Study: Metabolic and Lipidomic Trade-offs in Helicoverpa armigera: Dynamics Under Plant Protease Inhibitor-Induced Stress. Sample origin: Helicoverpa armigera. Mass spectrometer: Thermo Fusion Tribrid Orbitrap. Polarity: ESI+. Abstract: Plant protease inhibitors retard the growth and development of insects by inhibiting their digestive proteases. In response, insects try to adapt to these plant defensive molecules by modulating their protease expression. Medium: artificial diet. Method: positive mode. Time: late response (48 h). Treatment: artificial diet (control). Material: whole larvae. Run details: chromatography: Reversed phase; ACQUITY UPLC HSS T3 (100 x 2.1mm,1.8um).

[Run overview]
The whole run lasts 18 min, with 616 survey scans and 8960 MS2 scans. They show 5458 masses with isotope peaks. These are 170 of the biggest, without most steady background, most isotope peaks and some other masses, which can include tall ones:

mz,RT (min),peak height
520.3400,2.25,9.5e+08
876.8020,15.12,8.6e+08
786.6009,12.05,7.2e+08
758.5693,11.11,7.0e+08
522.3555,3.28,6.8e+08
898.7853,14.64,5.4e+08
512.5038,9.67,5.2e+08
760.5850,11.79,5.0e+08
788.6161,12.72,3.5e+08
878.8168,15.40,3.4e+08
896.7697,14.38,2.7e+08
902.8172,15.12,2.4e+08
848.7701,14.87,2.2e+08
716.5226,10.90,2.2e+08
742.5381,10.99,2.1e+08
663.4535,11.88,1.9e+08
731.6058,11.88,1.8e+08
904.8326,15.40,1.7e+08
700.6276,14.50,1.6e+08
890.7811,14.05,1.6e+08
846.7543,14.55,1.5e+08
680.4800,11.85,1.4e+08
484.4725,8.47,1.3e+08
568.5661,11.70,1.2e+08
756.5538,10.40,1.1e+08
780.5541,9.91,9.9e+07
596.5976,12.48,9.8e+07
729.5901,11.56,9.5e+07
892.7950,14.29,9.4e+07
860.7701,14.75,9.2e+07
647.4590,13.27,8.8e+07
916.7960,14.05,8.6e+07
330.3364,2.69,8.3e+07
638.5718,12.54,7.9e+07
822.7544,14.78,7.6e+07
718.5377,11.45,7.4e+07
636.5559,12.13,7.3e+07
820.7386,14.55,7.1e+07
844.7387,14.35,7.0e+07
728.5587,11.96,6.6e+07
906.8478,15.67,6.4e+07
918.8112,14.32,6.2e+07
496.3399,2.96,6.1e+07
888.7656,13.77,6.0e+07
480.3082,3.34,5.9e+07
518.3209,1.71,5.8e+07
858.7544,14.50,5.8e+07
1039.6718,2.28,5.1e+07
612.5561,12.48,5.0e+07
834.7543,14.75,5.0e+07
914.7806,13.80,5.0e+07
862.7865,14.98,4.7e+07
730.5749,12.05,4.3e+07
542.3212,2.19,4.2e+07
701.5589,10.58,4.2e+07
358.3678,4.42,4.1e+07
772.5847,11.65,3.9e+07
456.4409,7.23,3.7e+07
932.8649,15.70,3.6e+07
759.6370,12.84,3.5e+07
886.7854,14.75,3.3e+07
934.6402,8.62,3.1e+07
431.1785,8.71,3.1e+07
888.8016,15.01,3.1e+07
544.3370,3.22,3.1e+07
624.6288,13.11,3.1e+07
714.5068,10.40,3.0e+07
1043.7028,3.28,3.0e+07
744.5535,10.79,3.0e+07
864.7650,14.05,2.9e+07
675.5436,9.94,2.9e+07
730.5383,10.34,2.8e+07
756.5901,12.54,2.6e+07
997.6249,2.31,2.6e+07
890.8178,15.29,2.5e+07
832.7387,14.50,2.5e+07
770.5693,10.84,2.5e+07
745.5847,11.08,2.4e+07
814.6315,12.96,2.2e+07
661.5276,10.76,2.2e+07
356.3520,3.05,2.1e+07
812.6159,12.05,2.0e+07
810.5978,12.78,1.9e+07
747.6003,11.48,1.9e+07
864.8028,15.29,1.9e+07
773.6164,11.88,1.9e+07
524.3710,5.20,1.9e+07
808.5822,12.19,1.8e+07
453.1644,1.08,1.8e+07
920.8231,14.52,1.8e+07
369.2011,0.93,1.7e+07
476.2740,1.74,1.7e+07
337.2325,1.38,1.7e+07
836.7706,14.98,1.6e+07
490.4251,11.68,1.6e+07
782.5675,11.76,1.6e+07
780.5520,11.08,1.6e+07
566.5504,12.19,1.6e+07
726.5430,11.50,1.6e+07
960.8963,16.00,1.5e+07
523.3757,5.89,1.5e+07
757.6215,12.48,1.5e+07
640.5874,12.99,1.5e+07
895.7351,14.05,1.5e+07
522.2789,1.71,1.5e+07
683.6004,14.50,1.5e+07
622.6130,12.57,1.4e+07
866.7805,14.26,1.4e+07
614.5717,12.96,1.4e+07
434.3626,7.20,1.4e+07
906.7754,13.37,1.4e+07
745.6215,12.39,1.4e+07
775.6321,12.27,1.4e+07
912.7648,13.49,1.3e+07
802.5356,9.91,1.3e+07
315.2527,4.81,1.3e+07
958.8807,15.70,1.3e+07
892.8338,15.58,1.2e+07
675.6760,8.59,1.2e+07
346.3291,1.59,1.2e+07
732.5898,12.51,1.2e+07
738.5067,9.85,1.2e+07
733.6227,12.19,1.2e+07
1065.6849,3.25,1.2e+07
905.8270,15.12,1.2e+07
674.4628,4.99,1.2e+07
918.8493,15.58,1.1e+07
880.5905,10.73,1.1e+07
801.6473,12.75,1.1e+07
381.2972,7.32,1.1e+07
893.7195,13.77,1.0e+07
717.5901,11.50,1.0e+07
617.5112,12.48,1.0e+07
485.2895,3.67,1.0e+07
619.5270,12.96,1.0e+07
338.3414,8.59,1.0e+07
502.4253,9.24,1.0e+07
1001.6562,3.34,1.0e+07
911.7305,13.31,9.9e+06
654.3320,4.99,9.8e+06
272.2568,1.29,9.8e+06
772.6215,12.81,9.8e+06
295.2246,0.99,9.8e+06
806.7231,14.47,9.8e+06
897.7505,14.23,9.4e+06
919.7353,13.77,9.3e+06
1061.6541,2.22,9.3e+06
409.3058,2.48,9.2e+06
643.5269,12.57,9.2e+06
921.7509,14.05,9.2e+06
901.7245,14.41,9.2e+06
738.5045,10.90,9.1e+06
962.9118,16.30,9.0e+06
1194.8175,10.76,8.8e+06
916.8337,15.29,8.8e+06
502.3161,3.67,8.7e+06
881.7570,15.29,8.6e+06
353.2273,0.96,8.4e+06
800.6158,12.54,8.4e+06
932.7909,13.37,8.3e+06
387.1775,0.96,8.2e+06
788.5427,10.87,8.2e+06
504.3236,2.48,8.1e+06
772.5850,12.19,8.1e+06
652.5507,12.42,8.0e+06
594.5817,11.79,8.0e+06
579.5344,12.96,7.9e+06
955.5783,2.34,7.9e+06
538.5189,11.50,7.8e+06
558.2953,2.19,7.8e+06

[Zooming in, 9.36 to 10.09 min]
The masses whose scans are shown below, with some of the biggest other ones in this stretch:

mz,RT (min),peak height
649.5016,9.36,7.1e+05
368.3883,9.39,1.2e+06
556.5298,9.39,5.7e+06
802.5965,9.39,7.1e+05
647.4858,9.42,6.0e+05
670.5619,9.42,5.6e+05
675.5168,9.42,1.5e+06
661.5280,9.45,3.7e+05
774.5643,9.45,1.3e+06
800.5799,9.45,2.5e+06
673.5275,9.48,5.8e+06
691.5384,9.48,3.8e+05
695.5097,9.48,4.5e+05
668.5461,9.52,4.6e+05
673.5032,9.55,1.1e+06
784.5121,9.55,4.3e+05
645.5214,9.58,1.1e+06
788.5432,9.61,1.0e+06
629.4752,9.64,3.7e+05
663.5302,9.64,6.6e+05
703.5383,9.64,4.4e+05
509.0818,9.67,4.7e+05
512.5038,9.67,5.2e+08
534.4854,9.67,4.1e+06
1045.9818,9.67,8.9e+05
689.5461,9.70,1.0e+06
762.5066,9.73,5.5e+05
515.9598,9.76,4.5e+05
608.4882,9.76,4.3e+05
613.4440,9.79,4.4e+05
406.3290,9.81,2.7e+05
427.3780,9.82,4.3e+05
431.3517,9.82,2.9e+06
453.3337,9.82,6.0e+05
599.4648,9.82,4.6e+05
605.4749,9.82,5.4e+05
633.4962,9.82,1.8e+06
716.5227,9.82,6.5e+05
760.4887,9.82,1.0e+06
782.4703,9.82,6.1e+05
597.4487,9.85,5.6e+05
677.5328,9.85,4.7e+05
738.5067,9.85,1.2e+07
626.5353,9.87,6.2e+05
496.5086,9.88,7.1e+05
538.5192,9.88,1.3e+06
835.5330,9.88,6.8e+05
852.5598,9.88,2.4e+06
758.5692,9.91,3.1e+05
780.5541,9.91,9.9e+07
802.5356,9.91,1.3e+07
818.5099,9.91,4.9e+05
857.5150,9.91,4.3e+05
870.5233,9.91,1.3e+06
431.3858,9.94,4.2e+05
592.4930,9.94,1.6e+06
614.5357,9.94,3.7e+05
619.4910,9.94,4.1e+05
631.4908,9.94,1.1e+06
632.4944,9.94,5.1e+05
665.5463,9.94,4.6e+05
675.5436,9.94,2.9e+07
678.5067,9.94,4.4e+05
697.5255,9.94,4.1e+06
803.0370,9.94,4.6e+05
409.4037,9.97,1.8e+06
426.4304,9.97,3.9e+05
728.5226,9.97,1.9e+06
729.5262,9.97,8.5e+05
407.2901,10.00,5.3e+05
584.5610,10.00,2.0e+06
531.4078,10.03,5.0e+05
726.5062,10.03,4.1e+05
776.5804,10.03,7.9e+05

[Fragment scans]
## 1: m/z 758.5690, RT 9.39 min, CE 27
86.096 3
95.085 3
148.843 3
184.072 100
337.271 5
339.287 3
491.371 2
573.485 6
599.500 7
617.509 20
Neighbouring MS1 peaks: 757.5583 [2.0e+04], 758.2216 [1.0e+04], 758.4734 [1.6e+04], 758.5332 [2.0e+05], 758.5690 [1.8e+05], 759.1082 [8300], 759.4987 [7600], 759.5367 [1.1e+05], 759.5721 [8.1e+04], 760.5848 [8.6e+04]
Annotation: Ion C42H81NO8P+, likely [M+H]+ of C42H80NO8P; structure open. Class: Glycerophospholipids. The spectrum may be mixed.
Peak formulas, by exact mass: 184.072 C5H15NO4P+; 337.271 C21H37O3+; 573.485 C37H65O4+; 599.500 C39H67O4+; 617.509 C39H69O5+

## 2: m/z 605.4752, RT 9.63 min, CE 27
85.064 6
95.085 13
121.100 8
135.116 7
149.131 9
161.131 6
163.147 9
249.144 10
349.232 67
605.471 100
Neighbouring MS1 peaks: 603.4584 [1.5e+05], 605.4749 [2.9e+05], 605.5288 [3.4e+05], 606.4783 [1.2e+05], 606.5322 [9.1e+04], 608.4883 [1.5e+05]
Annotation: Fragments with one fitting formula: 163.147 C12H19+, 161.131 C12H17+, 149.131 C11H17+, 135.116 C10H15+, 121.100 C9H13+, 95.085 C7H11+. No formula scored well. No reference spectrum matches. The spectrum may be mixed.

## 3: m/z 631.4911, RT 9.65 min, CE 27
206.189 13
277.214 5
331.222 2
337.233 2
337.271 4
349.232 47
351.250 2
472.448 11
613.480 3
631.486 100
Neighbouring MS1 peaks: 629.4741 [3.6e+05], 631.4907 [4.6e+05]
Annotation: Ion formula C39H67O6+; adduct and structure open. This scan alone may not settle the call.

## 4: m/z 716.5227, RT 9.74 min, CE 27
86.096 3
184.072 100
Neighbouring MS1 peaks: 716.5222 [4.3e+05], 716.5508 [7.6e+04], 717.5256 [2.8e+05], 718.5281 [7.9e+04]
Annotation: Ion formula C39H75NO8P+; adduct and structure open. Class: Glycerophospholipids.
Peak formulas, by exact mass: 184.072 C5H15NO4P+

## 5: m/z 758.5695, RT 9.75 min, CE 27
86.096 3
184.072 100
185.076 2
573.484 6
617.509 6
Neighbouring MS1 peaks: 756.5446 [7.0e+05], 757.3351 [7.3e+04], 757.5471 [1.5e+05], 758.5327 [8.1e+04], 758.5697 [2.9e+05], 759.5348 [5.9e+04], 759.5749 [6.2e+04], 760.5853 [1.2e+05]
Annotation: Fragments are those of a phosphatidylcholine. Mass fits PC 34:2, C42H80NO8P, as [M+H]+.
Peak formulas, by exact mass: 184.072 C5H15NO4P+; 573.484 C37H65O4+; 617.509 C39H69O5+

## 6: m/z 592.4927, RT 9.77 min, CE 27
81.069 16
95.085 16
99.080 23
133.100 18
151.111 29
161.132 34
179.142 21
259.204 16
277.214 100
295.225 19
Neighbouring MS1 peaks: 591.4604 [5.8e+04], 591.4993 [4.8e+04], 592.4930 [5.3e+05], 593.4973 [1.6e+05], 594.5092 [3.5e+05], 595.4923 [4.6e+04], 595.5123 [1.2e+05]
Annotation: Tentative composition C36H66NO5+.
Peak formulas, by exact mass: 81.069 C6H9+; 95.085 C7H11+; 99.080 C6H11O+; 133.100 C10H13+; 151.111 C10H15O+; 161.132 C12H17+; 179.142 C12H19O+; 259.204 C18H27O+; 277.214 C18H29O2+; 295.225 C18H31O3+

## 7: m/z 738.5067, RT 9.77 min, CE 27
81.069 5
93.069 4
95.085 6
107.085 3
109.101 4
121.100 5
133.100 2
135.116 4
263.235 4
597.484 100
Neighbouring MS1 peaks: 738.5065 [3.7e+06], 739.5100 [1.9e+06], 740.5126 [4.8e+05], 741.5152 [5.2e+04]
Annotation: Appears at about the same time as scan 4, and the two masses fit one molecule, C39H74NO8P, as [M+H]+ there and [M+Na]+ here. From this scan alone: Fragments are those of a phosphatidylethanolamine. Mass fits PE 36:5, C41H72NO8P, as [M+H]+.
Peak formulas, by exact mass: 81.069 C6H9+; 95.085 C7H11+; 121.100 C9H13+; 597.484 C39H65O4+

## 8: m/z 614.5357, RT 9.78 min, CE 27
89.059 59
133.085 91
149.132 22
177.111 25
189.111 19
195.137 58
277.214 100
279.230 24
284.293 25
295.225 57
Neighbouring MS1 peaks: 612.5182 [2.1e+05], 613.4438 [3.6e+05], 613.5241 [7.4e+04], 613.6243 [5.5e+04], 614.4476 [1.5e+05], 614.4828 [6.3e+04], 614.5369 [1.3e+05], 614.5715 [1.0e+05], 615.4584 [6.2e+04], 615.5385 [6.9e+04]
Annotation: Tentative composition C36H72NO6+. The call may need more than this one scan. The spectrum may be mixed.
Peak formulas, by exact mass: 149.132 C11H17+; 189.111 C9H17O4+; 195.137 C12H19O2+; 277.214 C18H29O2+; 279.230 C18H31O2+; 284.293 C18H38NO+; 295.225 C18H31O3+

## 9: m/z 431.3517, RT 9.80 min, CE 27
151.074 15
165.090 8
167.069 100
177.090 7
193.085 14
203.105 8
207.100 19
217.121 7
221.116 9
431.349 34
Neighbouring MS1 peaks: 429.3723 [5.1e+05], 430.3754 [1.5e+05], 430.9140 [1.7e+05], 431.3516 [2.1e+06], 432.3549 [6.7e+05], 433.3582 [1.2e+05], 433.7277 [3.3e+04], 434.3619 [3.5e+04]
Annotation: Ion C28H47O3+, likely [M+H]+ of C28H46O3; structure open. Class: Prenol lipids.
Possible structures for C28H46O3 [M+H]+ (probability): 0.25 CC(=CCC1=C(O)C(C)=C(C)C(=O)C1=O)CCCC(C)CCCC(C)CCCC(C)C; 0.19 CC1=C(C)C2=C(CCC(C)(CCCC(C)CCCC(C)CCCC(C)C)O2)C(=O)C1=O; 0.03 2-hexadecyl-2,7,8-trimethyl-3,4-dihydrochromene-5,6-dione, CCCCCCCCCCCCCCCCC1(C)CCC2=C(O1)C(C)=C(C)C(=O)C2=O; 0.53 none of these
Peak formulas, by exact mass: 151.074 C9H11O2+; 165.090 C10H13O2+; 167.069 C9H11O3+; 177.090 C11H13O2+; 193.085 C11H13O3+; 203.105 C13H15O2+; 207.100 C12H15O3+; 217.121 C14H17O2+; 221.116 C13H17O3+; 431.349 precursor

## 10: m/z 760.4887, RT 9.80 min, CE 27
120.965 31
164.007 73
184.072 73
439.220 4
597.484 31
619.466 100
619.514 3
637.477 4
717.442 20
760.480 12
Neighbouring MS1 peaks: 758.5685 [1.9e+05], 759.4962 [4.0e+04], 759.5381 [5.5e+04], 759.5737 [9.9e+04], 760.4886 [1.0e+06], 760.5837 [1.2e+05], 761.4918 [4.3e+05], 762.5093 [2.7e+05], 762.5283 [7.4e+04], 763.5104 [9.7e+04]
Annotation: Appears at about the same time as scan 7, and together they fit one molecule, C41H72NO8P, as [M+H]+ there and [M+Na]+ here. So this ion is probably C41H72NNaO8P+.
Peak formulas, by exact mass: 164.007 C2H8NNaO4P+; 619.466 C39H64NaO4+; 717.442 C39H67NaO8P+ (loss of C2H5N); 760.480 precursor

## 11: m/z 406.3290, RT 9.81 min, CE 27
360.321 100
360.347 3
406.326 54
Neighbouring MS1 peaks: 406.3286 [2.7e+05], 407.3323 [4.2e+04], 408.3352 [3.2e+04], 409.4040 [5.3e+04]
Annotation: Tentative composition C23H45NNaO3+. This scan alone may not settle the call.
Possible structures for C23H45NO3 [M+Na]+ (probability): 0.20 Serinolamide A, CCCCCCCCCCCCCC=CCCC(=O)N(C)C(CO)COC; 0.03 11-(dodecanoylamino)undecanoic acid, CCCCCCCCCCCC(=O)NCCCCCCCCCCC(=O)O; 0.77 none of these
Peak formulas, by exact mass: 360.321 C22H43NNaO+ (loss of CH2O2); 406.326 precursor

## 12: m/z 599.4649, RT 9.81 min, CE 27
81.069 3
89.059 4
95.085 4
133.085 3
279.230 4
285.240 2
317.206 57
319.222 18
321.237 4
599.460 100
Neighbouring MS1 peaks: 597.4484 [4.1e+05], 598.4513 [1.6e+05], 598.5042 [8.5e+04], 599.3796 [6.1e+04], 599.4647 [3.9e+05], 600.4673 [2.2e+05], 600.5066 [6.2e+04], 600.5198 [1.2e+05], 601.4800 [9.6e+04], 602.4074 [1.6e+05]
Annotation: Tentative composition C36H64NaO5+. This ion alone may not settle the call.
Peak formulas, by exact mass: 81.069 C6H9+; 95.085 C7H11+; 279.230 C18H31O2+; 285.240 C17H33O3+; 317.206 C18H30NaO3+; 319.222 C18H32NaO3+; 321.237 C18H34NaO3+; 599.460 precursor

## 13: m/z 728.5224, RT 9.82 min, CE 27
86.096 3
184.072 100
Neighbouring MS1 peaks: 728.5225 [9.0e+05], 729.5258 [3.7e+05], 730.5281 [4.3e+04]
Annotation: [M+H]+ of PC 32:3, C40H74NO8P.
Peak formulas, by exact mass: 184.072 C5H15NO4P+

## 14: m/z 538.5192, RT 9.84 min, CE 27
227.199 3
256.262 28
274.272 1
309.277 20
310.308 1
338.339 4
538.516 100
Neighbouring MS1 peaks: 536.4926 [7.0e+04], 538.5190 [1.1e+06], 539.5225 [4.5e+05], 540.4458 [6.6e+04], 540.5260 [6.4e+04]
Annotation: Ion formula C34H68NO3+; adduct and structure open.
Possible structures for C34H67NO3 [M+H]+ (probability): 0.13 CCCCCCCCC=CCCCCCCCC(=O)OCCN(CCO)CCCCCCCCCCCC (in silico); 0.87 none of these
Peak formulas, by exact mass: 227.199 C14H27O2+; 256.262 C16H34NO+; 309.277 C20H37O2+; 338.339 C22H44NO+; 538.516 precursor

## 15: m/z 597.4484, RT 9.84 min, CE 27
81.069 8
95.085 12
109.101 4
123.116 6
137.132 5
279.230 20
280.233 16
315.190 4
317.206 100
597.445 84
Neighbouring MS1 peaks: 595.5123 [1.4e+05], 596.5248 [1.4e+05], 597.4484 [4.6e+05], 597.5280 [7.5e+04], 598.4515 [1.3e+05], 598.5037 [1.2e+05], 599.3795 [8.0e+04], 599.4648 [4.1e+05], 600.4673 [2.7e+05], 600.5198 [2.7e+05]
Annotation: Fragments with one fitting formula: 123.116 C9H15+, 95.085 C7H11+, 81.069 C6H9+. No formula scored well. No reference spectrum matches.

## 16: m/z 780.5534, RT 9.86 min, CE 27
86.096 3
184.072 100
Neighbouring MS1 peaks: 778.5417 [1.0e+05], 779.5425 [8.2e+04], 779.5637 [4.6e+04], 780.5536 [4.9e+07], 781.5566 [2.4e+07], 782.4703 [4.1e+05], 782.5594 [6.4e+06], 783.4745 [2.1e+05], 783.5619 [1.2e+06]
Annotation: Comes out with scan 5, and the two masses fit one molecule, C42H80NO8P, as [M+H]+ there and [M+Na]+ here. Going by this scan only: Ion C44H79NO8P+, likely [M+H]+ of C44H78NO8P; structure open. Class: Glycerophospholipids.
Peak formulas, by exact mass: 184.072 C5H15NO4P+

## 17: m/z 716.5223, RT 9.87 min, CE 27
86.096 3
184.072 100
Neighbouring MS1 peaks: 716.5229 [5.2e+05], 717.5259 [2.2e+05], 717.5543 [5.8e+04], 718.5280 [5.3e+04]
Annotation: Ion C39H75NO8P+, likely [M+H]+ of C39H74NO8P; structure open. Class: Glycerophospholipids.
Peak formulas, by exact mass: 184.072 C5H15NO4P+

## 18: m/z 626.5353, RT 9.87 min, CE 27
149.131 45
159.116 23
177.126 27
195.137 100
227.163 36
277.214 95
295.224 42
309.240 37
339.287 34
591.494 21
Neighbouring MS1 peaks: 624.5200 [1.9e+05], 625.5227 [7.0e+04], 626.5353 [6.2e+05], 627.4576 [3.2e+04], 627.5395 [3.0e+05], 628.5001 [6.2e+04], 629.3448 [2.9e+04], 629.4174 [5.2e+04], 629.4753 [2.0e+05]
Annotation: Tentative composition C37H72NO6+.
Peak formulas, by exact mass: 149.131 C11H17+; 159.116 C12H15+; 177.126 C12H17O+; 195.137 C12H19O2+; 227.163 C13H23O3+; 277.214 C18H29O2+; 295.224 C18H31O3+; 309.240 C19H33O3+; 339.287 C21H39O3+; 591.494 C37H67O5+ (loss of H2O + NH3)

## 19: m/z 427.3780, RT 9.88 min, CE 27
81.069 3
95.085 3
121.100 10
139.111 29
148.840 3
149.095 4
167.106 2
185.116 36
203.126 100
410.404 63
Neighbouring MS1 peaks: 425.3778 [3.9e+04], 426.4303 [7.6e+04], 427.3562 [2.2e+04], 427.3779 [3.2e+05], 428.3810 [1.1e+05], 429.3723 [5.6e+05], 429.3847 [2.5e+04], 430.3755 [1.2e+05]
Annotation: Ion C26H51O4+, likely [M+H]+ of C26H50O4; structure open. Class: Fatty Acyls.
Possible structures for C26H50O4 [M+H]+ (probability): 0.22 bis (2ethylhexyl) sebacate, CCCCC(CC)COC(=O)CCCCCCCCC(=O)OCC(CC)CCCC; 0.09 Dioctyl sebacate, CCCCCCCCOC(=O)CCCCCCCCC(=O)OCCCCCCCC; 0.69 none of these
Peak formulas, by exact mass: 121.100 C9H13+; 139.111 C9H15O+; 185.116 C10H17O3+; 203.126 C10H19O4+

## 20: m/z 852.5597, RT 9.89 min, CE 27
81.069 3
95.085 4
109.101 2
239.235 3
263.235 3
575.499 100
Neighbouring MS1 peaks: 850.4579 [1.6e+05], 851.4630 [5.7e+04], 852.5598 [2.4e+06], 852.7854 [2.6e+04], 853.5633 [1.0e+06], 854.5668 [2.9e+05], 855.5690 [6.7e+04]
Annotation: [M+NH4]+ of PI 34:2, C43H79O13P (rule-based lipid annotation).
Peak formulas, by exact mass: 575.499 C37H67O4+

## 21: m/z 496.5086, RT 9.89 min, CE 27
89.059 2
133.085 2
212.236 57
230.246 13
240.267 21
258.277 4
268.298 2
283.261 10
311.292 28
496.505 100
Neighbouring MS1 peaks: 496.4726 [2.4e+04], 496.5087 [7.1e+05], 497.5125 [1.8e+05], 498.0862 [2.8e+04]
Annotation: Tentative composition C32H66NO2+. Class: Fatty Acyls.
Peak formulas, by exact mass: 212.236 C14H30N+; 230.246 C14H32NO+; 240.267 C16H34N+; 258.277 C16H36NO+; 283.261 C18H35O2+; 311.292 C20H39O2+; 496.505 precursor

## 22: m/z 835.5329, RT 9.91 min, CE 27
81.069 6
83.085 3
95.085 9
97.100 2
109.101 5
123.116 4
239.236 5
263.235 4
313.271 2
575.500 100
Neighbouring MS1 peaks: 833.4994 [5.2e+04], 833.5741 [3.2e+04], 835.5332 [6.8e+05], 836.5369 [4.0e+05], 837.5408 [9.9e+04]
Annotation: Elutes with scan 20, and together they fit one molecule, C43H79O13P, as [M+NH4]+ there and [M+H]+ here. The ion is then C43H80O13P+.
Peak formulas, by exact mass: 81.069 C6H9+; 95.085 C7H11+; 109.101 C8H13+; 123.116 C9H15+; 239.236 C16H31O+; 263.235 C18H31O+; 575.500 C37H67O4+

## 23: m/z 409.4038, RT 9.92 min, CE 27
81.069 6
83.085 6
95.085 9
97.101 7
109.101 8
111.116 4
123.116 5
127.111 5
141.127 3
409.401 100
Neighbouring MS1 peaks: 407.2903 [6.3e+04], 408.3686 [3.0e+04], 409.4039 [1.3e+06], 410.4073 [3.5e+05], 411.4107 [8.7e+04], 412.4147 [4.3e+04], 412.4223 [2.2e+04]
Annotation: Ion C27H53O2+, likely [M+H]+ of C27H52O2; structure open.
Peak formulas, by exact mass: 81.069 C6H9+; 83.085 C6H11+; 95.085 C7H11+; 97.101 C7H13+; 109.101 C8H13+; 111.116 C8H15+; 123.116 C9H15+; 127.111 C8H15O+; 141.127 C9H17O+; 409.401 precursor

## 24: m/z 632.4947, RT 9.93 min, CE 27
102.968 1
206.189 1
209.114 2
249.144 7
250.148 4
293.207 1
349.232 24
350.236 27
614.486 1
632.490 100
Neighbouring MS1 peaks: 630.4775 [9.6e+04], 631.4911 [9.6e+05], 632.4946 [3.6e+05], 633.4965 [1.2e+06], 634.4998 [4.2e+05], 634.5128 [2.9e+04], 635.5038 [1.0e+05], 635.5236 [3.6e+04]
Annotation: Tentative composition C37H68NaO6+. What was isolated is the M+1 isotope of that ion.

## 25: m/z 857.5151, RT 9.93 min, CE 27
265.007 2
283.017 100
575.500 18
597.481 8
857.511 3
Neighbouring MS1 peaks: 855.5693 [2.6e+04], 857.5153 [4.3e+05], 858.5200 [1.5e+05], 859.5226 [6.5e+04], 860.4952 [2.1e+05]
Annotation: Comes out with scan 20, and the two masses fit one molecule, C43H79O13P, as [M+NH4]+ there and [M+Na]+ here. So this ion is probably C43H79NaO13P+.
Peak formulas, by exact mass: 283.017 C6H13NaO9P+; 857.511 precursor

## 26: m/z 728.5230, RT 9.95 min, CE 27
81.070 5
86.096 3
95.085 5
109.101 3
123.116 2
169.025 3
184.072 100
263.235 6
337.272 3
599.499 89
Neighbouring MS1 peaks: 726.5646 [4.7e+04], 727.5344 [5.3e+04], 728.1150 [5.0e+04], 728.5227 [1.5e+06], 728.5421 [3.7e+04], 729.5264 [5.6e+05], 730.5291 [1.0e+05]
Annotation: Fragments are those of a phosphatidylcholine. Mass fits PC 32:3, C40H74NO8P, as [M+H]+.
Peak formulas, by exact mass: 81.070 C6H9+; 95.085 C7H11+; 184.072 C5H15NO4P+; 263.235 C18H31O+; 599.499 C39H67O4+

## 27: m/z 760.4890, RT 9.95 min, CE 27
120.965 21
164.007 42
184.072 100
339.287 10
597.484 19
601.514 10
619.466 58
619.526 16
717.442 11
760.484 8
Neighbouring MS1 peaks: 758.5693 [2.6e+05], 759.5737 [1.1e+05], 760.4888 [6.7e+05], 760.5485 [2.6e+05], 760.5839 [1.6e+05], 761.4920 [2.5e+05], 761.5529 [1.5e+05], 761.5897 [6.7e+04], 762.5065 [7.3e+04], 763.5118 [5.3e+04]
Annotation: Elutes with scan 7, and together they fit one molecule, C41H72NO8P, as [M+H]+ there and [M+Na]+ here. The ion is then C41H72NNaO8P+.
Peak formulas, by exact mass: 164.007 C2H8NNaO4P+; 339.287 C21H39O3+; 619.466 C39H64NaO4+; 717.442 C39H67NaO8P+ (loss of C2H5N); 760.484 precursor

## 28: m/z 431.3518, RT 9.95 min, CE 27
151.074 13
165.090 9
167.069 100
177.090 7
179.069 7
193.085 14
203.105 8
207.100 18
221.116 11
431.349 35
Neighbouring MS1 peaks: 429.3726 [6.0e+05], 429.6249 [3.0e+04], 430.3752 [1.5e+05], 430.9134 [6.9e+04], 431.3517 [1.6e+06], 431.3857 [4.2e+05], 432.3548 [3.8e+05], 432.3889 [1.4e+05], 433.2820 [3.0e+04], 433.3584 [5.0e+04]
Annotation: Ion formula C28H47O3+; adduct and structure open. Class: Prenol lipids.
Peak formulas, by exact mass: 151.074 C9H11O2+; 165.090 C10H13O2+; 167.069 C9H11O3+; 177.090 C11H13O2+; 179.069 C10H11O3+; 193.085 C11H13O3+; 203.105 C13H15O2+; 207.100 C12H15O3+; 221.116 C13H17O3+; 431.349 precursor

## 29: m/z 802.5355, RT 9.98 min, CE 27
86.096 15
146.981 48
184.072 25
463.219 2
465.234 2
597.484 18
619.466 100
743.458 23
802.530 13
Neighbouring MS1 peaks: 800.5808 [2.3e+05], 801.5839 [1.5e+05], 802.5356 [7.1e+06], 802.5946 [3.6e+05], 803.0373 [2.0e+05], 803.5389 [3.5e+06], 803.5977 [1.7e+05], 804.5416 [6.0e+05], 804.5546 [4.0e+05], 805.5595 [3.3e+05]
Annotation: This mass peaks at the same time as that of scan 5, and together they fit one molecule, C42H80NO8P, as [M+H]+ there and [M+2Na-H]+ here. From this scan alone: Ion C44H78NNaO8P+, likely [M+Na]+ of C44H78NO8P; structure open. Class: Glycerophospholipids.
Peak formulas, by exact mass: 86.096 C5H12N+; 146.981 C2H5NaO4P+; 743.458 C41H69NaO8P+ (loss of C3H9N); 802.530 precursor

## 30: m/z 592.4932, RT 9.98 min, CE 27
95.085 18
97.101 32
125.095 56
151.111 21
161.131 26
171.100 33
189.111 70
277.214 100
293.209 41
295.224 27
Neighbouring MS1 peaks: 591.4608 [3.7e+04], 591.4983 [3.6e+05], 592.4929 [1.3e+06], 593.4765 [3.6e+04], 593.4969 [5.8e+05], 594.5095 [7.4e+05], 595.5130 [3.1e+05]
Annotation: Tentative composition C36H66NO5+.
Peak formulas, by exact mass: 95.085 C7H11+; 97.101 C7H13+; 125.095 C8H13O+; 151.111 C10H15O+; 161.131 C12H17+; 171.100 C9H15O3+; 189.111 C9H17O4+; 277.214 C18H29O2+; 293.209 C18H29O3+; 295.224 C18H31O3+

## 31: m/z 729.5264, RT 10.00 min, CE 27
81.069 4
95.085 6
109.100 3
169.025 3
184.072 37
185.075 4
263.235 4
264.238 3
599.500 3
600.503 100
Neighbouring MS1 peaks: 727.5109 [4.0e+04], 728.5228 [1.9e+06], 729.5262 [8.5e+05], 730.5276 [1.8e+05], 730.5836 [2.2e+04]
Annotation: Ion formula C40H75NO8P+; adduct and structure open. What was isolated is the M+1 isotope of that ion.

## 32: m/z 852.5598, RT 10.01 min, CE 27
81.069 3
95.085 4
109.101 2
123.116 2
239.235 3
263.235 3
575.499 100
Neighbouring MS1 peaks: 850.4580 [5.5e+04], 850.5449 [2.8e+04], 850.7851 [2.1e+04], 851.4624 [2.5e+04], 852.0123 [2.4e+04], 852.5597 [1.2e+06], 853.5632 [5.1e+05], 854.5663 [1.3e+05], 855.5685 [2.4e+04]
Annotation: Level 3: PI 34:2 | C43H79O13P | [M+NH4]+. Only the total of carbons and double bonds is known.
Peak formulas, by exact mass: 575.499 C37H67O4+

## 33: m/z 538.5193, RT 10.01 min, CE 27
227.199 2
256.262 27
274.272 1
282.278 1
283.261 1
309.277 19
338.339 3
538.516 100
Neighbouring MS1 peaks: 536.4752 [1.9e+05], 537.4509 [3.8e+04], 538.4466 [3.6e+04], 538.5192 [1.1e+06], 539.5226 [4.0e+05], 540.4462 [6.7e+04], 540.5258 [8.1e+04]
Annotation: Ion formula C34H68NO3+; adduct and structure open.
Possible structures for C34H67NO3 [M+H]+ (probability): 0.13 CCCCCCCCC=CCCCCCCCC(=O)OCCN(CCO)CCCCCCCCCCCC (in silico); 0.87 none of these
Peak formulas, by exact mass: 227.199 C14H27O2+; 256.262 C16H34NO+; 309.277 C20H37O2+; 338.339 C22H44NO+; 538.516 precursor

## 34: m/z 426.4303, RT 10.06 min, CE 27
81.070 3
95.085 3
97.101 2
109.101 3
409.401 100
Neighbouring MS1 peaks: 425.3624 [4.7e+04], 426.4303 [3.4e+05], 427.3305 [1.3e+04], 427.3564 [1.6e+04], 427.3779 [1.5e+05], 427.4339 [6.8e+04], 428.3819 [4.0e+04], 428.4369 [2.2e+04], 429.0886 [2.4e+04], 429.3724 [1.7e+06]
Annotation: Elutes with scan 23, and the two masses fit one molecule, C27H52O2, as [M+H]+ there and [M+NH4]+ here. The ion is then C27H56NO2+.
Peak formulas, by exact mass: 409.401 C27H53O2+ (loss of NH3)

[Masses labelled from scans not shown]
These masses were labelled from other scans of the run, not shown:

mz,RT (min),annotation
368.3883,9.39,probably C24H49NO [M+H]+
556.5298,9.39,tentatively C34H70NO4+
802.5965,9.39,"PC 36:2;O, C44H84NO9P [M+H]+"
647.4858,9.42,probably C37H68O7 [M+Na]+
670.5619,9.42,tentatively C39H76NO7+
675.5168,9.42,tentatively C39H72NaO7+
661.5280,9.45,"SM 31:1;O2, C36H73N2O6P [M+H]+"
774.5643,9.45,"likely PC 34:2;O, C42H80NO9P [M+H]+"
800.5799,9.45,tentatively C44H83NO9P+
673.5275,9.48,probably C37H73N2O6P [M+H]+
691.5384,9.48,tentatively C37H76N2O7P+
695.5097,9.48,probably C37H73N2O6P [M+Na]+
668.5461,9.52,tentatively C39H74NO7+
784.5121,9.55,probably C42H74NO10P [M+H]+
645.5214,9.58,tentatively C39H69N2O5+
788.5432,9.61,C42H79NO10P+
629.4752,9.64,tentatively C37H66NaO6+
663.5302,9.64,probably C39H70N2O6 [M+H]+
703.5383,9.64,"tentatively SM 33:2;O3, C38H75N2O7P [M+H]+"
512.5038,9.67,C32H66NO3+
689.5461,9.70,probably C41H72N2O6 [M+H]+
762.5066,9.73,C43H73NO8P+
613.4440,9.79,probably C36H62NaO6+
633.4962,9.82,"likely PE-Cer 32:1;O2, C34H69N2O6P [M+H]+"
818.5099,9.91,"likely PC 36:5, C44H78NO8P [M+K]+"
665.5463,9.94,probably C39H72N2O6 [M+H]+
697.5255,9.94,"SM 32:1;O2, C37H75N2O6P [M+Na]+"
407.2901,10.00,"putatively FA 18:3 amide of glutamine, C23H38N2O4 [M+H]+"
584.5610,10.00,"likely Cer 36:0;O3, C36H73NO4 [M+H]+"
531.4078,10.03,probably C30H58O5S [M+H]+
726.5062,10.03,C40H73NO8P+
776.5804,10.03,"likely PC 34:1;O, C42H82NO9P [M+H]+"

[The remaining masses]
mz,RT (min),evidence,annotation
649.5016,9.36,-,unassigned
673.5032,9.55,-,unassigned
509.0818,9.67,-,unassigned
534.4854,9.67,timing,probably [M+Na]+ of the molecule that gives 512.5038 (C32H65NO3)
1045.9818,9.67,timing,probably [2M+Na]+ of the molecule that gives 512.5038 (C32H65NO3)
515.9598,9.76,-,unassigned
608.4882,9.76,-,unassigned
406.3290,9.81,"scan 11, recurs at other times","tentatively C23H45NNaO3+ (perhaps background, or a peak's tail)"
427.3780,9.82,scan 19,probably C26H50O4 [M+H]+
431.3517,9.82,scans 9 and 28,probably C28H46O3 [M+H]+
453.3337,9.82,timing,probably [M+Na]+ of the molecule that gives 431.3517 (C28H46O3)
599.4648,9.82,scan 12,tentatively C36H64NaO5+
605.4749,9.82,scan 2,unassigned
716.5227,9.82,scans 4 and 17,probably C39H74NO8P [M+H]+
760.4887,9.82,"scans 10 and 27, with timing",probably [M+Na]+ of the molecule that gives 738.5067 (PE 36:5)
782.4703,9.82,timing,probably [M+2Na-H]+ of the molecule that gives 738.5067 (PE 36:5)
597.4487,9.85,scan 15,unassigned
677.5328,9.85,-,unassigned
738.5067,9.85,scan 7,"PE 36:5, C41H72NO8P [M+H]+"
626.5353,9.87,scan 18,tentatively C37H72NO6+
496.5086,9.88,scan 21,tentatively C32H66NO2+
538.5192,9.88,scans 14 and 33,C34H68NO3+
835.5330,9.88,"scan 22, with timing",probably [M+H]+ of the molecule that gives 852.5598 (PI 34:2)
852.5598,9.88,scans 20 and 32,"PI 34:2, C43H79O13P [M+NH4]+"
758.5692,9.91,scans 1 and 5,"PC 34:2, C42H80NO8P [M+H]+"
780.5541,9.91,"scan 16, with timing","probably C44H78NO8P [M+H]+, though it may just be [M+Na]+ of the molecule that gives 758.5692 (PC 34:2)"
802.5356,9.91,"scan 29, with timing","probably C44H78NO8P [M+Na]+, though it may just be [M+2Na-H]+ of the molecule that gives 758.5692 (PC 34:2)"
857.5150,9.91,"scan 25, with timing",probably [M+Na]+ of the molecule that gives 852.5598 (PI 34:2)
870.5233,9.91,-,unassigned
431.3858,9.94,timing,probably [M+Na]+ of the molecule that gives 409.4037 (C27H52O2)
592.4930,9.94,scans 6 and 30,tentatively C36H66NO5+
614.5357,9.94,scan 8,tentatively C36H72NO6+ (the spectrum may be mixed)
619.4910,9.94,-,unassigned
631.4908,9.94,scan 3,probably C39H67O6+
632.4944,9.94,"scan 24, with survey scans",probably an isotope peak of 631.4908
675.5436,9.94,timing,probably [M+H]+ of the molecule that gives 697.5255 (SM 32:1;O2)
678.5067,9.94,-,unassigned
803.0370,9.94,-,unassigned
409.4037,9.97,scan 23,probably C27H52O2 [M+H]+
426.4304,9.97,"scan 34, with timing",probably [M+NH4]+ of the molecule that gives 409.4037 (C27H52O2)
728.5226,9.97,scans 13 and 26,"PC 32:3, C40H74NO8P [M+H]+"
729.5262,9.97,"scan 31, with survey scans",probably an isotope peak of 728.5226

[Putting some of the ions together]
- At 9.67 min, 3 masses probably come from one molecule, C32H65NO3: 512.5038 [M+H]+, 534.4854 [M+Na]+ and 1045.9818 [2M+Na]+.
- At 9.82 min, 2 masses probably come from one molecule, C28H46O3: 431.3517 [M+H]+ and 453.3337 [M+Na]+.
- At 9.85 min, 3 masses probably come from one molecule, PE 36:5 (C41H72NO8P): 738.5067 [M+H]+, 760.4887 [M+Na]+ and 782.4703 [M+2Na-H]+.
- At 9.88 min, 3 masses probably come from one molecule, PI 34:2 (C43H79O13P): 852.5598 [M+NH4]+, 835.5330 [M+H]+ and 857.5150 [M+Na]+.
- At 9.94 min, 2 masses probably come from one molecule, SM 32:1;O2 (C37H75N2O6P): 697.5255 [M+Na]+ and 675.5436 [M+H]+.
- At 9.97 min, 3 masses probably come from one molecule, C27H52O2: 409.4037 [M+H]+, 431.3858 [M+Na]+ and 426.4304 [M+NH4]+.